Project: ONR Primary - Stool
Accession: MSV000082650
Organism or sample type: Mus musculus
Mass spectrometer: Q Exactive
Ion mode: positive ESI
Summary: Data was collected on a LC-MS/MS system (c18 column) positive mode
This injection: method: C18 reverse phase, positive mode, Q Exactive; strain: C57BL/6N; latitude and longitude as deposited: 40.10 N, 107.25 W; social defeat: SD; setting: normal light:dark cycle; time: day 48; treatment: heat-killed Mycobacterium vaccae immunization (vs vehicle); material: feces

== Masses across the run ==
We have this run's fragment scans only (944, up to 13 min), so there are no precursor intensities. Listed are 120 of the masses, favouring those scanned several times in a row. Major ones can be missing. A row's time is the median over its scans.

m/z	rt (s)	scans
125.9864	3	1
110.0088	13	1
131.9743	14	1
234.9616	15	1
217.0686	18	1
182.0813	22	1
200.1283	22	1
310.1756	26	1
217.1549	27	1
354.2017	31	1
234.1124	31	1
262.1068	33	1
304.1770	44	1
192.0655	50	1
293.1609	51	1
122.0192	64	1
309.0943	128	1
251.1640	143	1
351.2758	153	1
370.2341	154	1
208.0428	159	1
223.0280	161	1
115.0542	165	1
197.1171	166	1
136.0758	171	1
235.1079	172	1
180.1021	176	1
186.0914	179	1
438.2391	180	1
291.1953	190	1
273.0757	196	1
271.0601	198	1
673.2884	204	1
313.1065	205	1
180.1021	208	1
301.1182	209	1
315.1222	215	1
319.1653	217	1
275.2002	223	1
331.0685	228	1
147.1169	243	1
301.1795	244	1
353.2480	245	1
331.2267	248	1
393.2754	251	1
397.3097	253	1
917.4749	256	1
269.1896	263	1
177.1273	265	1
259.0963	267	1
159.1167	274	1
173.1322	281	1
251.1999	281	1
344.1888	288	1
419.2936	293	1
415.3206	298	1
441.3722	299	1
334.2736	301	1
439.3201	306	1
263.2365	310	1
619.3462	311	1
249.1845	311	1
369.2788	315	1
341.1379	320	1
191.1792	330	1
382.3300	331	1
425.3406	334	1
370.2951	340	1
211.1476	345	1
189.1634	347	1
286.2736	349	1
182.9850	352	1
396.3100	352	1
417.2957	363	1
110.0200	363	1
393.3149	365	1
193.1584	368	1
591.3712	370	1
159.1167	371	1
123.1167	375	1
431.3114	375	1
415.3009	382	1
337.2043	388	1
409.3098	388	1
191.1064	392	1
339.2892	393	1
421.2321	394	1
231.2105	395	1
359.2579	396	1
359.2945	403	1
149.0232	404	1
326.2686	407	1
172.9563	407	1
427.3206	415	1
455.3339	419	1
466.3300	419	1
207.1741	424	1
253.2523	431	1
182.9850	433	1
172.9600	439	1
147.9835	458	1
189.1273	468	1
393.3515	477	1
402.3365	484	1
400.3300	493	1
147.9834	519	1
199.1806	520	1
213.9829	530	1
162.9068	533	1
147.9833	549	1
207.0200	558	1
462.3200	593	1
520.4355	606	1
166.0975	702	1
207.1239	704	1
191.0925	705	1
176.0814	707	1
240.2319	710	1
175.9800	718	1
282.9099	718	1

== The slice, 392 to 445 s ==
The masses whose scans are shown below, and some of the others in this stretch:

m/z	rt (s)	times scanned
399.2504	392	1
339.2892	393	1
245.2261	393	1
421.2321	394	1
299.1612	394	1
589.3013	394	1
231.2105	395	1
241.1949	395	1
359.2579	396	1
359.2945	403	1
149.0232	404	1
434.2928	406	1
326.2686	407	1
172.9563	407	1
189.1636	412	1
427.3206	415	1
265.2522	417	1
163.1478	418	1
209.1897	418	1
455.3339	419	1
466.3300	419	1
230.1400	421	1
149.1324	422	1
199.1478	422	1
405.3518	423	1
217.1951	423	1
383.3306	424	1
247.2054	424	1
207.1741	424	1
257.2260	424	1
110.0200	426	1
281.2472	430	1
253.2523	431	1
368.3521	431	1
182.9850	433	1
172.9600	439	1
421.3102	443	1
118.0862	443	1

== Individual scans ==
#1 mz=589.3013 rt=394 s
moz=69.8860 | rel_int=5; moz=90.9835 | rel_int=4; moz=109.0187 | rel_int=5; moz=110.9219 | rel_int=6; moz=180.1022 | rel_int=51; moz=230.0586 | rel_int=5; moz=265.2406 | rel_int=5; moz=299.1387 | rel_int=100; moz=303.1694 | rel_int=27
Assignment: The ion is C33H41N4O6+. Class: Tetrapyrroles and derivatives.
Annotated peaks: m/z 180.1022 C10H14NO2+; m/z 299.1387 C17H19N2O3+; m/z 303.1694 C17H23N2O3+

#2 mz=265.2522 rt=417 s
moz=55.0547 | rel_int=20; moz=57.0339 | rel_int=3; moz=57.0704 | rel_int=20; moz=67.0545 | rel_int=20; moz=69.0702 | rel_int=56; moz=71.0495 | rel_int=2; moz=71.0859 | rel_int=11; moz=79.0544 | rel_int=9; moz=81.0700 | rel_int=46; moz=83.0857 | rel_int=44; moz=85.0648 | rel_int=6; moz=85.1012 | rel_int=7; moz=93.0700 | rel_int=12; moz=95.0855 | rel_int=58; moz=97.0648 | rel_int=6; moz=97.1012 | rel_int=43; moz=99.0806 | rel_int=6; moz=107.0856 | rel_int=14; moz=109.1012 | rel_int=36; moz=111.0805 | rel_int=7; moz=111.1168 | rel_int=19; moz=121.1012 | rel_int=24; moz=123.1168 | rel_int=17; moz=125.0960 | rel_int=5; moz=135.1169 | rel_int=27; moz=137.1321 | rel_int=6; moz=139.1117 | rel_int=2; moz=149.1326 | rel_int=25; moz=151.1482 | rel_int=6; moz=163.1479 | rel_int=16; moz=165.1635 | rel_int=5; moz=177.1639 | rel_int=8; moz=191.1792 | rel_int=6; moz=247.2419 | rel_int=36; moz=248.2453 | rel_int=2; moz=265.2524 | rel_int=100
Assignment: FA 18:1, C18H34O2, [M+H-H2O]+ (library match).
Annotated peaks: m/z 55.0547 C4H7+; m/z 57.0339 C3H5O+; m/z 57.0704 C4H9+; m/z 67.0545 C5H7+; m/z 69.0702 C5H9+; m/z 71.0495 C4H7O+; m/z 71.0859 C5H11+; m/z 79.0544 C6H7+; m/z 81.0700 C6H9+; m/z 83.0857 C6H11+; m/z 85.0648 C5H9O+; m/z 85.1012 C6H13+; m/z 93.0700 C7H9+; m/z 95.0855 C7H11+; m/z 97.0648 C6H9O+; m/z 97.1012 C7H13+; m/z 99.0806 C6H11O+; m/z 107.0856 C8H11+; m/z 109.1012 C8H13+; m/z 111.0805 C7H11O+; m/z 111.1168 C8H15+; m/z 121.1012 C9H13+; m/z 123.1168 C9H15+; m/z 125.0960 C8H13O+; m/z 135.1169 C10H15+; m/z 137.1321 C10H17+; m/z 139.1117 C9H15O+; m/z 149.1326 C11H17+; m/z 151.1482 C11H19+; m/z 163.1479 C12H19+; m/z 165.1635 C12H21+; m/z 177.1639 C13H21+ loss of C5H12O; m/z 191.1792 C14H23+ loss of C4H10O; m/z 247.2419 C18H31+ loss of H2O; m/z 265.2524 C18H33O+ (precursor)

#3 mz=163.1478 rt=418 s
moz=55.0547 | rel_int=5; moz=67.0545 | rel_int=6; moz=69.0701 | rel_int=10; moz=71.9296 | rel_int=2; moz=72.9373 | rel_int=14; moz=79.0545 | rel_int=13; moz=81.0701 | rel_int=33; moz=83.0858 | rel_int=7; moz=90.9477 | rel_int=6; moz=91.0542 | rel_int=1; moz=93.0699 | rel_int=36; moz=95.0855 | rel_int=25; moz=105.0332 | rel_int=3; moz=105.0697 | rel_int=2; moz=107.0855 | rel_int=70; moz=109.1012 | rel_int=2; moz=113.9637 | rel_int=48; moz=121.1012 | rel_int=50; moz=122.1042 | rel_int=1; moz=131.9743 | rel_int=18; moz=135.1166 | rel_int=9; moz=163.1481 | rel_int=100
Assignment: The ion is C12H19+.
Annotated peaks: m/z 55.0547 C4H7+; m/z 67.0545 C5H7+ loss of C7H12; m/z 69.0701 C5H9+ loss of C7H10; m/z 79.0545 C6H7+ loss of C6H12; m/z 81.0701 C6H9+ loss of C6H10; m/z 83.0858 C6H11+ loss of C6H8; m/z 93.0699 C7H9+ loss of C5H10; m/z 95.0855 C7H11+ loss of C5H8; m/z 107.0855 C8H11+ loss of C4H8; m/z 121.1012 C9H13+ loss of C3H6; m/z 135.1166 C10H15+ loss of C2H4; m/z 163.1481 C12H19+ (precursor)

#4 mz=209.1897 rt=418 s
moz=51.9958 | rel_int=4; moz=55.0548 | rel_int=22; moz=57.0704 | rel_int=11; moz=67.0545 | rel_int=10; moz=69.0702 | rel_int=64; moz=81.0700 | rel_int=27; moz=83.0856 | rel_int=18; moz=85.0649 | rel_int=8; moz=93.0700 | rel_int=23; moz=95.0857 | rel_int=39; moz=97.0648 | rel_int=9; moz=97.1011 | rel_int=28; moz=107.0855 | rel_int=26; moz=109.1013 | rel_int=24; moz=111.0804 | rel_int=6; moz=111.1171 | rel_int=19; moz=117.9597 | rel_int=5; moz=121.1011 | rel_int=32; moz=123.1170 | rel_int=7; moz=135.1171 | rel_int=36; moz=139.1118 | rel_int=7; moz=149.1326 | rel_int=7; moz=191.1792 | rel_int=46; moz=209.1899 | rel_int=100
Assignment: The ion is C14H25O+.
Annotated peaks: m/z 55.0548 C4H7+; m/z 57.0704 C4H9+; m/z 67.0545 C5H7+; m/z 69.0702 C5H9+; m/z 81.0700 C6H9+; m/z 83.0856 C6H11+; m/z 85.0649 C5H9O+; m/z 93.0700 C7H9+; m/z 95.0857 C7H11+; m/z 97.0648 C6H9O+; m/z 97.1011 C7H13+; m/z 107.0855 C8H11+; m/z 109.1013 C8H13+; m/z 111.0804 C7H11O+ loss of C7H14; m/z 111.1171 C8H15+ loss of C6H10O; m/z 121.1011 C9H13+ loss of C5H12O; m/z 123.1170 C9H15+ loss of C5H10O; m/z 135.1171 C10H15+ loss of C4H10O; m/z 139.1118 C9H15O+ loss of C5H10; m/z 149.1326 C11H17+ loss of C3H8O; m/z 191.1792 C14H23+ loss of H2O; m/z 209.1899 C14H25O+ (precursor)

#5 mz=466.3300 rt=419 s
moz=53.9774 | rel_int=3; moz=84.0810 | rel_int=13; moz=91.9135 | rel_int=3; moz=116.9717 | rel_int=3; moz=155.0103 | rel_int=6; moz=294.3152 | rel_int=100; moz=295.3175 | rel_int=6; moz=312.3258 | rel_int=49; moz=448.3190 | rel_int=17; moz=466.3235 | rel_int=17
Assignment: C23H49NO6P+; most likely C23H48NO6P as [M+H]+. No structure assigned. Class: Glycerophospholipids.
Structure candidates for C23H48NO6P [M+H]+, most likely first: CCCCCCCCC=CCCCCCCCCNCCOP(=O)(O)OCC(O)CO (in silico), p=0.09; something else, p=0.91
Annotated peaks: m/z 84.0810 C5H10N+; m/z 155.0103 C3H8O5P+; m/z 294.3152 C20H40N+; m/z 312.3258 C20H42NO+; m/z 448.3190 C23H47NO5P+ loss of H2O

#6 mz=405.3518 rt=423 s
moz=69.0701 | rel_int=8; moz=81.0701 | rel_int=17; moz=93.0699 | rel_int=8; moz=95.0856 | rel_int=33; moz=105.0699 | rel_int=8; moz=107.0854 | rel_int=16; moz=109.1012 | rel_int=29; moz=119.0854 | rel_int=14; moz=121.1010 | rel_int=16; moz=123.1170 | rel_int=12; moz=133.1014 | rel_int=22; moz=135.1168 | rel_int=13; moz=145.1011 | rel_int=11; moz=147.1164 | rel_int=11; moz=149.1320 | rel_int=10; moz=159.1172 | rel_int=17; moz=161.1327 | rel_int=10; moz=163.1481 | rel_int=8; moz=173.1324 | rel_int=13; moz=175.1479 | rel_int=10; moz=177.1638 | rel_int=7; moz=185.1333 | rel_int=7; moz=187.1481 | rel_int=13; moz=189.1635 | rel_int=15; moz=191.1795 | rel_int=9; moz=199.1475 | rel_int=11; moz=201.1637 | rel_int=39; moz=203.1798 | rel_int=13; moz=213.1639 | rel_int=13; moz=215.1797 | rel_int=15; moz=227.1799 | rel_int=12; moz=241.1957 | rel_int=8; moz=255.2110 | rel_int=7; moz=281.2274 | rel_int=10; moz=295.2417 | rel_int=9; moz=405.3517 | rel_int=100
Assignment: The ion is C30H45+.
Annotated peaks: m/z 69.0701 C5H9+; m/z 81.0701 C6H9+; m/z 93.0699 C7H9+; m/z 95.0856 C7H11+; m/z 105.0699 C8H9+; m/z 107.0854 C8H11+; m/z 109.1012 C8H13+; m/z 119.0854 C9H11+; m/z 121.1010 C9H13+; m/z 123.1170 C9H15+; m/z 133.1014 C10H13+; m/z 135.1168 C10H15+; m/z 145.1011 C11H13+; m/z 147.1164 C11H15+; m/z 149.1320 C11H17+; m/z 159.1172 C12H15+; m/z 161.1327 C12H17+; m/z 163.1481 C12H19+; m/z 173.1324 C13H17+; m/z 175.1479 C13H19+; m/z 177.1638 C13H21+; m/z 185.1333 C14H17+; m/z 187.1481 C14H19+; m/z 189.1635 C14H21+; m/z 191.1795 C14H23+; m/z 199.1475 C15H19+; m/z 201.1637 C15H21+; m/z 203.1798 C15H23+; m/z 213.1639 C16H21+; m/z 215.1797 C16H23+; m/z 227.1799 C17H23+; m/z 241.1957 C18H25+; m/z 255.2110 C19H27+; m/z 281.2274 C21H29+; m/z 295.2417 C22H31+; m/z 405.3517 C30H45+ (precursor)

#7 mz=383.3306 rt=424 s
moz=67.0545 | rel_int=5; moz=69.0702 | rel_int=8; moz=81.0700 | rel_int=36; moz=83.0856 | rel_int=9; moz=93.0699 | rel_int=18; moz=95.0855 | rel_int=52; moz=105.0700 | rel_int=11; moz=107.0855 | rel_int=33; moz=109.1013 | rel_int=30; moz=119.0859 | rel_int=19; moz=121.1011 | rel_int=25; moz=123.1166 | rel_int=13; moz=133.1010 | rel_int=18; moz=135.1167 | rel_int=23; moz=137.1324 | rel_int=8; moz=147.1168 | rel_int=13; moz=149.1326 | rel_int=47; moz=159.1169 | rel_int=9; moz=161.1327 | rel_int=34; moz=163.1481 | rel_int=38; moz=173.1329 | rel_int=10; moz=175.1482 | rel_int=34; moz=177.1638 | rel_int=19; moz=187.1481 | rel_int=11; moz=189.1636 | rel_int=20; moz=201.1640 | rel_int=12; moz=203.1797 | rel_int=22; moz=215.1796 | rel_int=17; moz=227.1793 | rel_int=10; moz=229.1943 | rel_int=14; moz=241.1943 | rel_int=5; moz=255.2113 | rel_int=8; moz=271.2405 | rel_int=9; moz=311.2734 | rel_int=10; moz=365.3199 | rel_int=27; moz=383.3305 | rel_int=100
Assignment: The ion is C27H43O+.
Annotated peaks: m/z 67.0545 C5H7+; m/z 69.0702 C5H9+; m/z 81.0700 C6H9+; m/z 83.0856 C6H11+; m/z 93.0699 C7H9+; m/z 95.0855 C7H11+; m/z 105.0700 C8H9+; m/z 107.0855 C8H11+; m/z 109.1013 C8H13+; m/z 119.0859 C9H11+; m/z 121.1011 C9H13+; m/z 123.1166 C9H15+; m/z 133.1010 C10H13+; m/z 135.1167 C10H15+; m/z 137.1324 C10H17+; m/z 147.1168 C11H15+; m/z 149.1326 C11H17+; m/z 159.1169 C12H15+; m/z 161.1327 C12H17+; m/z 163.1481 C12H19+; m/z 173.1329 C13H17+; m/z 175.1482 C13H19+; m/z 177.1638 C13H21+; m/z 187.1481 C14H19+; m/z 189.1636 C14H21+; m/z 201.1640 C15H21+; m/z 203.1797 C15H23+; m/z 215.1796 C16H23+; m/z 227.1793 C17H23+; m/z 229.1943 C17H25+; m/z 241.1943 C18H25+; m/z 255.2113 C19H27+; m/z 311.2734 C23H35+ loss of C4H8O; m/z 365.3199 C27H41+ loss of H2O; m/z 383.3305 C27H43O+ (precursor)

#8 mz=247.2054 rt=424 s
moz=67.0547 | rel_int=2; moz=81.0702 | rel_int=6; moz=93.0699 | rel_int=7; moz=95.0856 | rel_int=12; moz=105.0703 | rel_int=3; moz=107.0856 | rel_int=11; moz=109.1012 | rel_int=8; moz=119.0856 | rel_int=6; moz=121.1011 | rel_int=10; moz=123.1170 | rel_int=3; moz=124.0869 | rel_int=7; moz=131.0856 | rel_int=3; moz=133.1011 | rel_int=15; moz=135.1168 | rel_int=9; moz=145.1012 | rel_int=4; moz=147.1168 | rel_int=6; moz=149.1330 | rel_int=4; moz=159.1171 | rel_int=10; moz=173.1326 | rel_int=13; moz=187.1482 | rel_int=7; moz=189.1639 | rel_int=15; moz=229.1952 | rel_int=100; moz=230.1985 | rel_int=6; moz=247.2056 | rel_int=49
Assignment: The ion is C17H27O+.
Structure candidates for C17H26O [M+H]+, most likely first: CC(=O)CC1(C)C2CC3(CC=C2C)C(C)CCC13, p=0.13; CCC=CCC=CCC=CCC=CCCC(C)=O (in silico), p=0.03; something else, p=0.84
Annotated peaks: m/z 81.0702 C6H9+; m/z 93.0699 C7H9+; m/z 95.0856 C7H11+; m/z 107.0856 C8H11+; m/z 109.1012 C8H13+; m/z 119.0856 C9H11+; m/z 121.1011 C9H13+; m/z 133.1011 C10H13+; m/z 135.1168 C10H15+; m/z 145.1012 C11H13+; m/z 147.1168 C11H15+; m/z 159.1171 C12H15+ loss of C5H12O; m/z 173.1326 C13H17+ loss of C4H10O; m/z 187.1482 C14H19+ loss of C3H8O; m/z 189.1639 C14H21+ loss of C3H6O; m/z 229.1952 C17H25+ loss of H2O; m/z 247.2056 C17H27O+ (precursor)

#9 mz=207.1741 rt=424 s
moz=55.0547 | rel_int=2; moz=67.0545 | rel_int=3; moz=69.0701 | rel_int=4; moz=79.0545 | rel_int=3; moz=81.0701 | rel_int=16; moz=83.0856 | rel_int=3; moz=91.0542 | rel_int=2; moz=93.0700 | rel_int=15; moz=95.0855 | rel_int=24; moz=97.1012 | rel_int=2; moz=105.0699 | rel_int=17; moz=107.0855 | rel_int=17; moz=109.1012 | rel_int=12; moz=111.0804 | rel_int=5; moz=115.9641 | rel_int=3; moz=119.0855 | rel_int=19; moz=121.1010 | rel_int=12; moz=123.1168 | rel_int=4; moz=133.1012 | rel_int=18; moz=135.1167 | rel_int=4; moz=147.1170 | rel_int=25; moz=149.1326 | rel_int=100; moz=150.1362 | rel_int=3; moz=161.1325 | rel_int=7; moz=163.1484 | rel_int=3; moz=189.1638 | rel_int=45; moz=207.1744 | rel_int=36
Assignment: The ion is C14H23O+.
Structure candidates for C14H22O [M+H]+, most likely first: alpha-Irone, CC(=O)C=CC1C(C)=CCC(C)C1(C)C, p=0.10; something else, p=0.90
Annotated peaks: m/z 81.0701 C6H9+; m/z 93.0700 C7H9+; m/z 95.0855 C7H11+; m/z 105.0699 C8H9+; m/z 107.0855 C8H11+; m/z 109.1012 C8H13+ loss of C6H10O; m/z 111.0804 C7H11O+ loss of C7H12; m/z 119.0855 C9H11+ loss of C5H12O; m/z 121.1010 C9H13+ loss of C5H10O; m/z 133.1012 C10H13+ loss of C4H10O; m/z 147.1170 C11H15+ loss of C3H8O; m/z 149.1326 C11H17+ loss of C3H6O; m/z 161.1325 C12H17+ loss of C2H6O; m/z 189.1638 C14H21+ loss of H2O; m/z 207.1744 C14H23O+ (precursor)

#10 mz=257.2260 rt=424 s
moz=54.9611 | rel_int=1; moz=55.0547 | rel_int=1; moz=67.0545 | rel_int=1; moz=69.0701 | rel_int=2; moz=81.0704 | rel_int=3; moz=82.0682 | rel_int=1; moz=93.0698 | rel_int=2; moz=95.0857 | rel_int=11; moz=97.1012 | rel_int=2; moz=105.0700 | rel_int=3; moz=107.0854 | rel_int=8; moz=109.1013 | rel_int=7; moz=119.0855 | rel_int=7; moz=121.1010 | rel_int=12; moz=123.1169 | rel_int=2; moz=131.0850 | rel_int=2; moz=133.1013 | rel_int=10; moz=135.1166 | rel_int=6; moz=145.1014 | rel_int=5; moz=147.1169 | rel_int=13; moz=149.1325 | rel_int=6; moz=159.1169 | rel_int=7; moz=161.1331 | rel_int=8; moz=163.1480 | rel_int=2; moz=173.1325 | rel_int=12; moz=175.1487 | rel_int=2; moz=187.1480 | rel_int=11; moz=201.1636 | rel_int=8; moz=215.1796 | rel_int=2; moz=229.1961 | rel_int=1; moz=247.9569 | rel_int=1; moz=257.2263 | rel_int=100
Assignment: The ion is C19H29+.
Structure candidates, most likely first: Androstane-3,17-diol, CC12CCC3C(CCC4CC(O)CCC43C)C1CCC2O as [M+H-2H2O]+, p=0.13; CC12CCCC1C1CC=C3CC(O)CCC3(C)C1CC2 as [M+H-H2O]+, p=0.09; CC12CCCC=C1CCC1C2CCC2(C)C(O)CCC12 as [M+H-H2O]+, p=0.09; something else, p=0.69
Annotated peaks: m/z 55.0547 C4H7+; m/z 67.0545 C5H7+; m/z 69.0701 C5H9+; m/z 81.0704 C6H9+; m/z 93.0698 C7H9+; m/z 95.0857 C7H11+; m/z 97.1012 C7H13+; m/z 105.0700 C8H9+; m/z 107.0854 C8H11+; m/z 109.1013 C8H13+; m/z 119.0855 C9H11+; m/z 121.1010 C9H13+; m/z 123.1169 C9H15+; m/z 131.0850 C10H11+; m/z 133.1013 C10H13+; m/z 135.1166 C10H15+; m/z 145.1014 C11H13+; m/z 147.1169 C11H15+; m/z 149.1325 C11H17+; m/z 159.1169 C12H15+ loss of C7H14; m/z 161.1331 C12H17+ loss of C7H12; m/z 163.1480 C12H19+ loss of C7H10; m/z 173.1325 C13H17+ loss of C6H12; m/z 175.1487 C13H19+ loss of C6H10; m/z 187.1480 C14H19+ loss of C5H10; m/z 201.1636 C15H21+ loss of C4H8; m/z 215.1796 C16H23+ loss of C3H6; m/z 229.1961 C17H25+ loss of C2H4; m/z 257.2263 C19H29+ (precursor)

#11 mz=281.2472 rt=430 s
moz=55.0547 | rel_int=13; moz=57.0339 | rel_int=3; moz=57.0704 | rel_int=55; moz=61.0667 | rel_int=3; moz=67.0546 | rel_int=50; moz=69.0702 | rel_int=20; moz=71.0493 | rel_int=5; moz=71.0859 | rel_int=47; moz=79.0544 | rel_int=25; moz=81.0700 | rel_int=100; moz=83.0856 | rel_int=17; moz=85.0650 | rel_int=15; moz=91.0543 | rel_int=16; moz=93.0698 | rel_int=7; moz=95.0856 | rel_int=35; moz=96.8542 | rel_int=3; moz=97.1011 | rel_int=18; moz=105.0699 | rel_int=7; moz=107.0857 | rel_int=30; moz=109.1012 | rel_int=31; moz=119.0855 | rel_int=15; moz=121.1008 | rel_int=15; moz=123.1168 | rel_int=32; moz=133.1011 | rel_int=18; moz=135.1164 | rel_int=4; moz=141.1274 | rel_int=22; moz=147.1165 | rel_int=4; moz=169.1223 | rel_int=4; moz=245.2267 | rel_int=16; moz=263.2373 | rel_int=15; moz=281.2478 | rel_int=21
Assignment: The ion is C18H33O2+.
Annotated peaks: m/z 55.0547 C4H7+; m/z 57.0704 C4H9+; m/z 67.0546 C5H7+; m/z 69.0702 C5H9+; m/z 71.0493 C4H7O+; m/z 71.0859 C5H11+; m/z 79.0544 C6H7+; m/z 81.0700 C6H9+; m/z 83.0856 C6H11+; m/z 85.0650 C5H9O+; m/z 91.0543 C7H7+; m/z 93.0698 C7H9+; m/z 95.0856 C7H11+; m/z 97.1011 C7H13+; m/z 105.0699 C8H9+; m/z 107.0857 C8H11+; m/z 109.1012 C8H13+; m/z 119.0855 C9H11+; m/z 121.1008 C9H13+; m/z 123.1168 C9H15+; m/z 133.1011 C10H13+; m/z 141.1274 C9H17O+; m/z 169.1223 C10H17O2+; m/z 245.2267 C18H29+ loss of 2 H2O; m/z 263.2373 C18H31O+ loss of H2O; m/z 281.2478 C18H33O2+ (precursor)

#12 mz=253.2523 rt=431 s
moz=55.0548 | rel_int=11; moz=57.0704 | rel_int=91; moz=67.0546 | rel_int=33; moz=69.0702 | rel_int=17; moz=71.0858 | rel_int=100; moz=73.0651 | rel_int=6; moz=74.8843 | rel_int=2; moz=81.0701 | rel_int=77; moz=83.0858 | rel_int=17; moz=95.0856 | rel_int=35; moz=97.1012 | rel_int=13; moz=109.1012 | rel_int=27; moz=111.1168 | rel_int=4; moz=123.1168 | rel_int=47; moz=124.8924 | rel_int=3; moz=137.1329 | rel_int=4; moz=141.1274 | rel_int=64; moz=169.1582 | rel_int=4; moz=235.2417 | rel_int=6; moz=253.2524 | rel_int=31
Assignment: The ion is C17H33O+.
Annotated peaks: m/z 55.0548 C4H7+; m/z 57.0704 C4H9+; m/z 67.0546 C5H7+; m/z 69.0702 C5H9+; m/z 71.0858 C5H11+; m/z 73.0651 C4H9O+; m/z 81.0701 C6H9+; m/z 83.0858 C6H11+; m/z 95.0856 C7H11+; m/z 97.1012 C7H13+; m/z 109.1012 C8H13+; m/z 111.1168 C8H15+; m/z 123.1168 C9H15+; m/z 141.1274 C9H17O+; m/z 235.2417 C17H31+ loss of H2O; m/z 253.2524 C17H33O+ (precursor)

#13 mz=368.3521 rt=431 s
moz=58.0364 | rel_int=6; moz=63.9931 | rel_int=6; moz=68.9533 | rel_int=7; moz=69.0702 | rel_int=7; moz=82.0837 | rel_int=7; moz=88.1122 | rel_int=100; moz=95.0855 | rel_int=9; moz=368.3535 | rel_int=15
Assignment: The ion is C23H46NO2+.
Annotated peaks: m/z 69.0702 C5H9+; m/z 88.1122 C5H14N+; m/z 95.0855 C7H11+; m/z 368.3535 C23H46NO2+ (precursor)

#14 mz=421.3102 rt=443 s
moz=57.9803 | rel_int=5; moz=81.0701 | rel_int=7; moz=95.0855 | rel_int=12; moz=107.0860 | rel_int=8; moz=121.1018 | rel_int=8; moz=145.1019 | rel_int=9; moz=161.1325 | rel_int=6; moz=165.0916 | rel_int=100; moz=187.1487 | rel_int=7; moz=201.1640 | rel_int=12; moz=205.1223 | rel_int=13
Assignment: The ion is C29H41O2+.
Annotated peaks: m/z 81.0701 C6H9+; m/z 95.0855 C7H11+; m/z 107.0860 C8H11+; m/z 121.1018 C9H13+; m/z 145.1019 C11H13+; m/z 161.1325 C12H17+; m/z 165.0916 C10H13O2+; m/z 187.1487 C14H19+; m/z 201.1640 C15H21+; m/z 205.1223 C13H17O2+

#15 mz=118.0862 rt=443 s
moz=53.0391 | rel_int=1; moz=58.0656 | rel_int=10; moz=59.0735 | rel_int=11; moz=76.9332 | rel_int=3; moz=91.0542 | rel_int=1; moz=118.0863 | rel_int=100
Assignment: The ion is C5H12NO2+. Class: Carboxylic acids and derivatives.
Annotated peaks: m/z 53.0391 C4H5+; m/z 58.0656 C3H8N+ loss of C2H4O2; m/z 118.0863 C5H12NO2+ (precursor)

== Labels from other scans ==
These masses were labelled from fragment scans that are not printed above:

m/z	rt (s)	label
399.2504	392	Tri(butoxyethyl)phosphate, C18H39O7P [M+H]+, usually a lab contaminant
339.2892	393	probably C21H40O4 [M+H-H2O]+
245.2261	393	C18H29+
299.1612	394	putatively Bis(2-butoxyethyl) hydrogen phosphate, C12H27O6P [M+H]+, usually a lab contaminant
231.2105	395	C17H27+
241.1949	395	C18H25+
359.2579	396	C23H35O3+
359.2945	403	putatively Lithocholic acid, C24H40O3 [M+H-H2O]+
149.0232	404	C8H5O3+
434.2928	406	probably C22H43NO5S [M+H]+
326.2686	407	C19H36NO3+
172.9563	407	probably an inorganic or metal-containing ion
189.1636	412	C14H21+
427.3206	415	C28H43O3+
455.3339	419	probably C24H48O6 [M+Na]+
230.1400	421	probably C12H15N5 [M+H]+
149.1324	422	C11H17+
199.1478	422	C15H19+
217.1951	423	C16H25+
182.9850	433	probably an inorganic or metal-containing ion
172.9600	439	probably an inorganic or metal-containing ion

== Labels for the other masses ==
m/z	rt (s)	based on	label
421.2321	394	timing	probably [M+Na]+ of the molecule that gives 399.2504 (Tri(butoxyethyl)phosphate), usually a lab contaminant
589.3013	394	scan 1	C33H41N4O6+
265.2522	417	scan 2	putatively FA 18:1, C18H34O2 [M+H-H2O]+
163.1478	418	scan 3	C12H19+
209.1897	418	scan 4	C14H25O+
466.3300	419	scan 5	probably C23H48NO6P [M+H]+
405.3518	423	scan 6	C30H45+
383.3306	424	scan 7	C27H43O+
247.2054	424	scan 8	C17H27O+
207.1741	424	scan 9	C14H23O+
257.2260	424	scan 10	C19H29+
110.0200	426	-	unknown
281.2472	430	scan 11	C18H33O2+
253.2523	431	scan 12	C17H33O+
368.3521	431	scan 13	C23H46NO2+
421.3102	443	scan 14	C29H41O2+
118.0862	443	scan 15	C5H12NO2+

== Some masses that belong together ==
- At 392 s, 2 masses probably come from one molecule, Tri(butoxyethyl)phosphate (C18H39O7P), usually a lab contaminant: 399.2504 [M+H]+ and 421.2321 [M+Na]+.